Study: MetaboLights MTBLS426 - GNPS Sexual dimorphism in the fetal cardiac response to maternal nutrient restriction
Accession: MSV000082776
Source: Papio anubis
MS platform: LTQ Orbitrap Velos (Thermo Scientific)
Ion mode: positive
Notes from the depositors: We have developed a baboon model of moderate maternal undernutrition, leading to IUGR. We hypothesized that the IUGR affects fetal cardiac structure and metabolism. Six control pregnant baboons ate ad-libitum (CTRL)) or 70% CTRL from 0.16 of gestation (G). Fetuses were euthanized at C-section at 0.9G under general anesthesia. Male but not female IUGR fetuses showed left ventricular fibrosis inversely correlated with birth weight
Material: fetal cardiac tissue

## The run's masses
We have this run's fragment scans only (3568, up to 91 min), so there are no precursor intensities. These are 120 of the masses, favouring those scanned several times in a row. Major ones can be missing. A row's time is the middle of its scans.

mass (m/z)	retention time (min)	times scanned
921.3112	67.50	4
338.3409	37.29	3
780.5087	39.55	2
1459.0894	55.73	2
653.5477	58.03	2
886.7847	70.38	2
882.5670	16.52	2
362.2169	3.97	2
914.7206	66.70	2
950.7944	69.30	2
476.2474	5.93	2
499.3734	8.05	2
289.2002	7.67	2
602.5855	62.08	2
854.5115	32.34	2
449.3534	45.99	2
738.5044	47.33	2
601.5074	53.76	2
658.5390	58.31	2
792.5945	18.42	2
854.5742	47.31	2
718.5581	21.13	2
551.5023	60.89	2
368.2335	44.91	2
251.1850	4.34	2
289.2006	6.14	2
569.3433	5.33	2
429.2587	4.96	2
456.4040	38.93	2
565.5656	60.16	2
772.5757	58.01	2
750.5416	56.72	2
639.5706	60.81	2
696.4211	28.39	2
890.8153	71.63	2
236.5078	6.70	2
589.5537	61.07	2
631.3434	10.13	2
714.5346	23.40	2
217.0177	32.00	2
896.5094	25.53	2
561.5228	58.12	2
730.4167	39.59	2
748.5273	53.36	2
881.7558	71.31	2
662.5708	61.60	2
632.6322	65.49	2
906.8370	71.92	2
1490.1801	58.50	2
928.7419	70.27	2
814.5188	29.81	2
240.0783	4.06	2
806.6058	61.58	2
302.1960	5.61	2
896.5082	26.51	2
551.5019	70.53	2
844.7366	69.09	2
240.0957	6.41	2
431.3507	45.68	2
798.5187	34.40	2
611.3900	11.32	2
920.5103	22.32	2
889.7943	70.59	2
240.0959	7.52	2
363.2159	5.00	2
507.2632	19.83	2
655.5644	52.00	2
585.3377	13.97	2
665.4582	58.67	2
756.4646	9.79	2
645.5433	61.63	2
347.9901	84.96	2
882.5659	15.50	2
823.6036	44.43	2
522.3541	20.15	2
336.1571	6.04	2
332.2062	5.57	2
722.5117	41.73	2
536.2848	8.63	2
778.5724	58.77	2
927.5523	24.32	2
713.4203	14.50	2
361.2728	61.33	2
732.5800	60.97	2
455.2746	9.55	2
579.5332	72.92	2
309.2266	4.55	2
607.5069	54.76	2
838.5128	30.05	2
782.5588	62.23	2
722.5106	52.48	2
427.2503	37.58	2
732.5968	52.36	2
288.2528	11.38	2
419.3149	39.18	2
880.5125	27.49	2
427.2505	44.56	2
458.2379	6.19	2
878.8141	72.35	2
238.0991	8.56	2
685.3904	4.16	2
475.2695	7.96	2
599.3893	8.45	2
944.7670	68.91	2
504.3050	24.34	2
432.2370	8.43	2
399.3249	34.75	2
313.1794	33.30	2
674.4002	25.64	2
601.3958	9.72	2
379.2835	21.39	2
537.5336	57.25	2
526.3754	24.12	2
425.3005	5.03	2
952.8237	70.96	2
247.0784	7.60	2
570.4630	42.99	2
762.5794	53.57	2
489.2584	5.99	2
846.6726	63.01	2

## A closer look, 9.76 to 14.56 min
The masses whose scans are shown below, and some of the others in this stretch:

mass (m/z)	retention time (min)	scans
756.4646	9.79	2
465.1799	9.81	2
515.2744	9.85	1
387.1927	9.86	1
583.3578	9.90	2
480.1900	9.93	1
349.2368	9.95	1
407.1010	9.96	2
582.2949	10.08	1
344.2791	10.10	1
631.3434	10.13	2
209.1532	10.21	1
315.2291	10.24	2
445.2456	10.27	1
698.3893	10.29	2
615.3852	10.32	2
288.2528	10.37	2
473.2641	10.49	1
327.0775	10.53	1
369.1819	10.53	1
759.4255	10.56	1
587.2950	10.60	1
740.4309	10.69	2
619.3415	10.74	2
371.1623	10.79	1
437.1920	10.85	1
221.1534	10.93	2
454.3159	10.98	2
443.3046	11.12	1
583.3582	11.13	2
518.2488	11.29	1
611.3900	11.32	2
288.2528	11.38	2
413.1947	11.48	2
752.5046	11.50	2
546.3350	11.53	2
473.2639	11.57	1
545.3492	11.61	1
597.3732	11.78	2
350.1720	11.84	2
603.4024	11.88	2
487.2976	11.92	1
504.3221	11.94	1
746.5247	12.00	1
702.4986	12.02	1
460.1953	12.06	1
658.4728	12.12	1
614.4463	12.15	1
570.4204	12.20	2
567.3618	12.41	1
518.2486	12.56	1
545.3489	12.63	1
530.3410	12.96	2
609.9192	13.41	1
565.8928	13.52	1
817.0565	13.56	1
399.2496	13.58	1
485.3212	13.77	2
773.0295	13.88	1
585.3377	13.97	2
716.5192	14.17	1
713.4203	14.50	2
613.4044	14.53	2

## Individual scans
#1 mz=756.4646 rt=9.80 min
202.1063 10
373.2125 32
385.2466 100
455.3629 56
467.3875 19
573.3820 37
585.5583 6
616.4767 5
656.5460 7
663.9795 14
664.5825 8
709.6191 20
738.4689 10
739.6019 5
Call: Ranked ion formulas (unconfirmed): C36H71NO13P+, score 0.18. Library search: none.

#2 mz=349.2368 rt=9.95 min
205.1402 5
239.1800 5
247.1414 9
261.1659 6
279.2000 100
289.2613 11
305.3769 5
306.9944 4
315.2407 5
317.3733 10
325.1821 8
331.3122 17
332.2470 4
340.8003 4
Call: Best ion formula, uncertain: C21H33O4+. Some main peaks are unassigned, so the spectrum may be mixed.

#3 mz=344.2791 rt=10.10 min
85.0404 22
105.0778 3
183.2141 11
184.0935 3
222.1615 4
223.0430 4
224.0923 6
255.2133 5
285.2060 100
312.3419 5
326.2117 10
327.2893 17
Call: Composition C19H38NO4+; not identified further. (p = 0.91)

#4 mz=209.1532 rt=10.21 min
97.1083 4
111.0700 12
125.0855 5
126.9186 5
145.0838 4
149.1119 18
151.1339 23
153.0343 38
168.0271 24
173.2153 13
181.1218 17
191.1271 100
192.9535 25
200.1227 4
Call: Losses from the precursor: C2H4 to 181.1218. Composition C13H21O2+; not identified further. This scan alone may not settle the call. Some main peaks are unassigned, so the spectrum may be mixed.

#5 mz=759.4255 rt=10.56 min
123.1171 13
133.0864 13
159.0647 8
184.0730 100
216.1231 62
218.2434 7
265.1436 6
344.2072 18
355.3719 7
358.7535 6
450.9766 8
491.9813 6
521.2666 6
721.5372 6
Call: Low-mass fragments fit 133.0864 C6H13O3+, 123.1171 C9H15+. No formula scored well. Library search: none.

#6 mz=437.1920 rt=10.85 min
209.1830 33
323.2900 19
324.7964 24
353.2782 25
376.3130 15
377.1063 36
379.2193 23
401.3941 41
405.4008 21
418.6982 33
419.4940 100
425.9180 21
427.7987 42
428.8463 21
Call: Best ion formula, uncertain: C24H30NaO6+. Some main peaks are unassigned, so the spectrum may be mixed.

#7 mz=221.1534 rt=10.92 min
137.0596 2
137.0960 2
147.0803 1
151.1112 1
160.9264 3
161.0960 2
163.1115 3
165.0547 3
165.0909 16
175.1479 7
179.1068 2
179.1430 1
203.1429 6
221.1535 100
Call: Composition C14H21O2+; not identified further. (p = 1.00)

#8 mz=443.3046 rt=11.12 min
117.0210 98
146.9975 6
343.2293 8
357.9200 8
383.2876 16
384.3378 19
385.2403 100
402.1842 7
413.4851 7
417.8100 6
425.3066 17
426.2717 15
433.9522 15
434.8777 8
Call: Ranked ion formulas (unconfirmed): C30H39N2O+, score 0.13. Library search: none.

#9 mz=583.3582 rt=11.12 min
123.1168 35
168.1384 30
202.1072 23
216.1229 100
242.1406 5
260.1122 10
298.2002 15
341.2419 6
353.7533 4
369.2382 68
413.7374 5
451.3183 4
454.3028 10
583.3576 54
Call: Low-mass fragments fit 168.1384 C10H18NO+, 123.1168 C9H15+. Ranked ion formulas (unconfirmed): C30H51N2O9+, score 0.27. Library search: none.

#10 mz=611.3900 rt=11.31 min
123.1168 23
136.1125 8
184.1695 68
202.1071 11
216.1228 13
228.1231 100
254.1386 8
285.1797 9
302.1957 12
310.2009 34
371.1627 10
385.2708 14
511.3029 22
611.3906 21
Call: Low-mass fragments fit 136.1125 C9H14N+, 123.1168 C9H15+. Ranked ion formulas (unconfirmed): C32H55N2O9+, score 0.13. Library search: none.

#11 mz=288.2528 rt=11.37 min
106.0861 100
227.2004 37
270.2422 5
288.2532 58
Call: [M+H]+ of C16H33NO3; probably Lauryl diethanolamide, CCCCCCCCCCCC(=O)N(CCO)CCO or a near isomer. (p = 0.83). Likely class: Fatty Acyls.
Candidates for C16H33NO3 [M+H]+, with the chance of each: 0.45 Lauryl diethanolamide, CCCCCCCCCCCC(=O)N(CCO)CCO | 0.55 other

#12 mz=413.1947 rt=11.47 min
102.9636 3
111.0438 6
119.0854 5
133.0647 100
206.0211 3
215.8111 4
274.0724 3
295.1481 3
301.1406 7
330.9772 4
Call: Low-mass fragments fit 119.0854 C9H11+, 111.0438 C6H7O2+. No formula scored well. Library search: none.

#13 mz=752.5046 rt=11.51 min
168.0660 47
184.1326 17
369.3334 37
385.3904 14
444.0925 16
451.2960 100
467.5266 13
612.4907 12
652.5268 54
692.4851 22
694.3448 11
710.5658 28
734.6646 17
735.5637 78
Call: Losses from the precursor: C2H4O2 to 692.4851. Low-mass fragments fit 168.0660 C8H10NO3+. No formula scored well. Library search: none.

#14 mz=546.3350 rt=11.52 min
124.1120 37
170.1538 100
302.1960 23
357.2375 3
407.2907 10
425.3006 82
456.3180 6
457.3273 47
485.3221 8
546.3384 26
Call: Low-mass fragments fit 170.1538 C10H20NO+, 124.1120 C8H14N+. No formula scored well. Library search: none.

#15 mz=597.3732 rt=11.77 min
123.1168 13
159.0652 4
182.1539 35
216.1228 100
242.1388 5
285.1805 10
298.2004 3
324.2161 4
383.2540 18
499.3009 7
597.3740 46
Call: Low-mass fragments fit 123.1168 C9H15+. Ranked ion formulas (unconfirmed): C31H53N2O9+, score 0.53. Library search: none.

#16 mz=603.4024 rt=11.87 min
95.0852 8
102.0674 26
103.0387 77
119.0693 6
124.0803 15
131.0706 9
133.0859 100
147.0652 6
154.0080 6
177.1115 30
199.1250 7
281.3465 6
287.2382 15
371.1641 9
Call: Low-mass fragments fit 133.0859 C6H13O3+, 131.0706 C6H11O3+, 103.0387 C4H7O3+, 95.0852 C7H11+. No formula scored well. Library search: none.

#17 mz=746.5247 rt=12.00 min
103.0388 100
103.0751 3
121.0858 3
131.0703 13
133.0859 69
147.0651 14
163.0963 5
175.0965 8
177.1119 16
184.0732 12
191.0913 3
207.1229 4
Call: Likely formula C36H72O14 ([M+NH4]+, ion C36H76NO14+). (p = 0.98). Likely class: Carboxylic acids and derivatives.
Candidates for C36H72O14 [M+NH4]+, with the chance of each: 0.16 CCCCCCCCCCCCOCCOCCOCCOCCOCCOCCOCCOCCOCCOCCOCCOCC(=O)O | 0.16 CCCCCCCCOCCOCCOCCOCCOCCOCCOCCOCCOCCOCCOCCOCC(=O)OC(C)(C)C | 0.68 other

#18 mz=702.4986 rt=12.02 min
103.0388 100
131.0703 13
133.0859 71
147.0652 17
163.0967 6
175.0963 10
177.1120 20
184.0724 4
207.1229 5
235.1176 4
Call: Likely formula C34H68O13 ([M+NH4]+, ion C34H72NO13+). (p = 0.99). Likely class: Carboxylic acids and derivatives.
Candidates for C34H68O13 [M+NH4]+, with the chance of each: 0.19 CCCCCCCCOCCOCCOCCOCCOCCOCCOCCOCCOCCOCCOCC(=O)OC(C)(C)C | 0.10 CCCCCCCCCCCCOCCOCCOCCOCCOCCOCCOCCOCCOCCOCCOCC(=O)O | 0.03 CCCCCCCCCCCCOC(=O)COCCOCCOCCOCCOCCOCCOCCOCCOCCOCCO (in silico) | 0.68 other

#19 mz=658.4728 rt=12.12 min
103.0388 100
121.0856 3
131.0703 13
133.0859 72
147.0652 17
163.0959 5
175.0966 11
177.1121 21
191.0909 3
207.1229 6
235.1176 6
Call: Likely formula C32H64O12 ([M+NH4]+, ion C32H68NO12+). (p = 0.99). Likely class: Carboxylic acids and derivatives.
Candidates for C32H64O12 [M+NH4]+, with the chance of each: 0.16 CCCCCCCCCCCCOCCOCCOCCOCCOCCOCCOCCOCCOCCOCC(=O)O | 0.13 CCCCCCCCOCCOCCOCCOCCOCCOCCOCCOCCOCCOCC(=O)OC(C)(C)C | 0.04 CCCCCCCCCCCCOC(=O)COCCOCCOCCOCCOCCOCCOCCOCCOCCO (in silico) | 0.67 other

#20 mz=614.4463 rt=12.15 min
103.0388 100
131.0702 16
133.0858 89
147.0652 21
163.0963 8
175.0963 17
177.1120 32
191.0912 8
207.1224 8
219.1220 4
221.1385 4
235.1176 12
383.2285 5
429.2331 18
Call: Likely formula C30H60O11 ([M+NH4]+, ion C30H64NO11+). (p = 0.99). Likely class: Carboxylic acids and derivatives.
Candidates for C30H60O11 [M+NH4]+, with the chance of each: 0.23 CCCCCCCCCCCCOCCOCCOCCOCCOCCOCCOCCOCCOCC(=O)O | 0.19 CCCCCCCCOCCOCCOCCOCCOCCOCCOCCOCCOCC(=O)OC(C)(C)C | 0.58 other

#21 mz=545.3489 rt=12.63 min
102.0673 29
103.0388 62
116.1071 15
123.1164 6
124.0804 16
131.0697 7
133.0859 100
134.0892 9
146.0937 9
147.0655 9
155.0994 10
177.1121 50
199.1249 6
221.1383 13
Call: Low-mass fragments fit 133.0859 C6H13O3+, 123.1164 C9H15+, 116.1071 C6H14NO+, 103.0388 C4H7O3+. No formula scored well. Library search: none.

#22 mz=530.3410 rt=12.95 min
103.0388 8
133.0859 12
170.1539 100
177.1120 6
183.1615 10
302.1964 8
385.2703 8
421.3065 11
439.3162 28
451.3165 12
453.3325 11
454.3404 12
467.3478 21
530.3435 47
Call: Low-mass fragments fit 170.1539 C10H20NO+, 133.0859 C6H13O3+, 103.0388 C4H7O3+. No formula scored well. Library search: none.

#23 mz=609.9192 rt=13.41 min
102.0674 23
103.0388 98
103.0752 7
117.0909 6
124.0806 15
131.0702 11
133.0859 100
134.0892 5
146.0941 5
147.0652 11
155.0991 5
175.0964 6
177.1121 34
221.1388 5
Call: Low-mass fragments fit 133.0859 C6H13O3+, 131.0702 C6H11O3+, 117.0909 C6H13O2+, 103.0752 C5H11O2+, 103.0388 C4H7O3+. No formula scored well. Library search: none.

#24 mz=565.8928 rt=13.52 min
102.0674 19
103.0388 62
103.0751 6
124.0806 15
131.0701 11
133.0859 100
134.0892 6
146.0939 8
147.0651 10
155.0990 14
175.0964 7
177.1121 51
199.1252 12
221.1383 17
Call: Low-mass fragments fit 133.0859 C6H13O3+, 131.0701 C6H11O3+, 103.0388 C4H7O3+. No formula scored well. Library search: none.

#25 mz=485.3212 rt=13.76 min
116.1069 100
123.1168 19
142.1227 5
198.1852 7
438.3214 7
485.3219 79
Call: Best ion formula, uncertain: C25H45N2O7+. (p = 0.76)

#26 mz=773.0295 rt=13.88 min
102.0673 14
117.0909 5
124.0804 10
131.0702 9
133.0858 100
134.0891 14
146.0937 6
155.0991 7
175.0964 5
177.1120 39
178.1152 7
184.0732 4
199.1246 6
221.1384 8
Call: Low-mass fragments fit 133.0858 C6H13O3+, 131.0702 C6H11O3+. No formula scored well. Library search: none.

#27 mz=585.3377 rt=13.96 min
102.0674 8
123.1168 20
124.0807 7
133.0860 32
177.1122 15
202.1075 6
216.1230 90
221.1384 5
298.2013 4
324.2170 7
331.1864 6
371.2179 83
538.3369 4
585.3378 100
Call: Low-mass fragments fit 133.0860 C6H13O3+, 123.1168 C9H15+. Ranked ion formulas (unconfirmed): C29H49N2O10+, score 0.27. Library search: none.

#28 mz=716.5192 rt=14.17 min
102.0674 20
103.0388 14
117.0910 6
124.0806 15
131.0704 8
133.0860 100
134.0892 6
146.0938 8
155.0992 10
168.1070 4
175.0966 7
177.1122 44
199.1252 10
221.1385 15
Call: Low-mass fragments fit 133.0860 C6H13O3+, 131.0704 C6H11O3+, 117.0910 C6H13O2+, 103.0388 C4H7O3+. No formula scored well. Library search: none.

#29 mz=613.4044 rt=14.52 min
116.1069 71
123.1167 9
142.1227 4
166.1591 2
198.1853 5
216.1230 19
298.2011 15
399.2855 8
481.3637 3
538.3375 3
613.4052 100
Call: Likely formula C32H56N2O9 ([M+H]+, ion C32H57N2O9+). (p = 0.76)

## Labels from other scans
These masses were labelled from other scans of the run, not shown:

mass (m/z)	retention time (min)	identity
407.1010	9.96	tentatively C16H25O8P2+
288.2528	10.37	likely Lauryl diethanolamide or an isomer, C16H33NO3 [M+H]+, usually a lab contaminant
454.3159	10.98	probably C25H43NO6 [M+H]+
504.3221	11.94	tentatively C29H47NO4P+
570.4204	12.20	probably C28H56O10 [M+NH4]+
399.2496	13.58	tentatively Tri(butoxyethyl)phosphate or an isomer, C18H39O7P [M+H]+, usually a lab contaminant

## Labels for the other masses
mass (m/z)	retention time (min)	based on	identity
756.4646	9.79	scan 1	unknown
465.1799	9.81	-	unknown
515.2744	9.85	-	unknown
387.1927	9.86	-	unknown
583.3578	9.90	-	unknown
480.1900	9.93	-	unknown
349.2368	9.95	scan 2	tentatively C21H33O4+ (the spectrum may be mixed)
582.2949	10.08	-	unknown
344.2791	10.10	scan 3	C19H38NO4+
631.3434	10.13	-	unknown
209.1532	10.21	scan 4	probably C13H21O2+ (the spectrum may be mixed)
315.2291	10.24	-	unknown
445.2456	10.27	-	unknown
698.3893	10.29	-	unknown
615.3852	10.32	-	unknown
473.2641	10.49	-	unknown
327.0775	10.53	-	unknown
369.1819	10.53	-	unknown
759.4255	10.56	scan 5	unknown
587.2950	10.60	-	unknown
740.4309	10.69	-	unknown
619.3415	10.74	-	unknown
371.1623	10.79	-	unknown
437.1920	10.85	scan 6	tentatively C24H30NaO6+ (the spectrum may be mixed)
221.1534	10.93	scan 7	C14H21O2+
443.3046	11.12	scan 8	unknown
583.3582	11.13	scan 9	unknown
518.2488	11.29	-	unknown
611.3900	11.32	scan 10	unknown
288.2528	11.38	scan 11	likely Lauryl diethanolamide or an isomer, C16H33NO3 [M+H]+, usually a lab contaminant
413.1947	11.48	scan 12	unknown
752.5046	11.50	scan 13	unknown
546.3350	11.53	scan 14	unknown
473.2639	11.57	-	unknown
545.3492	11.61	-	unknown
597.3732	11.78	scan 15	unknown
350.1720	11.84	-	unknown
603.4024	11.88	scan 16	unknown
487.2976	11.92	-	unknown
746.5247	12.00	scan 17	probably C36H72O14 [M+NH4]+
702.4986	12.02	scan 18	probably C34H68O13 [M+NH4]+
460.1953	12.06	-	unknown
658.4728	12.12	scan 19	probably C32H64O12 [M+NH4]+
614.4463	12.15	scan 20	probably C30H60O11 [M+NH4]+
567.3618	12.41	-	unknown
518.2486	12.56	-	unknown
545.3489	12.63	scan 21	unknown
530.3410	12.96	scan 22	unknown
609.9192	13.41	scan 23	unknown
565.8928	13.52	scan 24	unknown
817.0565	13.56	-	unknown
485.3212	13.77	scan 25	tentatively C25H45N2O7+
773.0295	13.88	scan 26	unknown
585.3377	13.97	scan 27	unknown
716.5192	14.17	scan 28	unknown
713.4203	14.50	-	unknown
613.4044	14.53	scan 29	probably C32H56N2O9 [M+H]+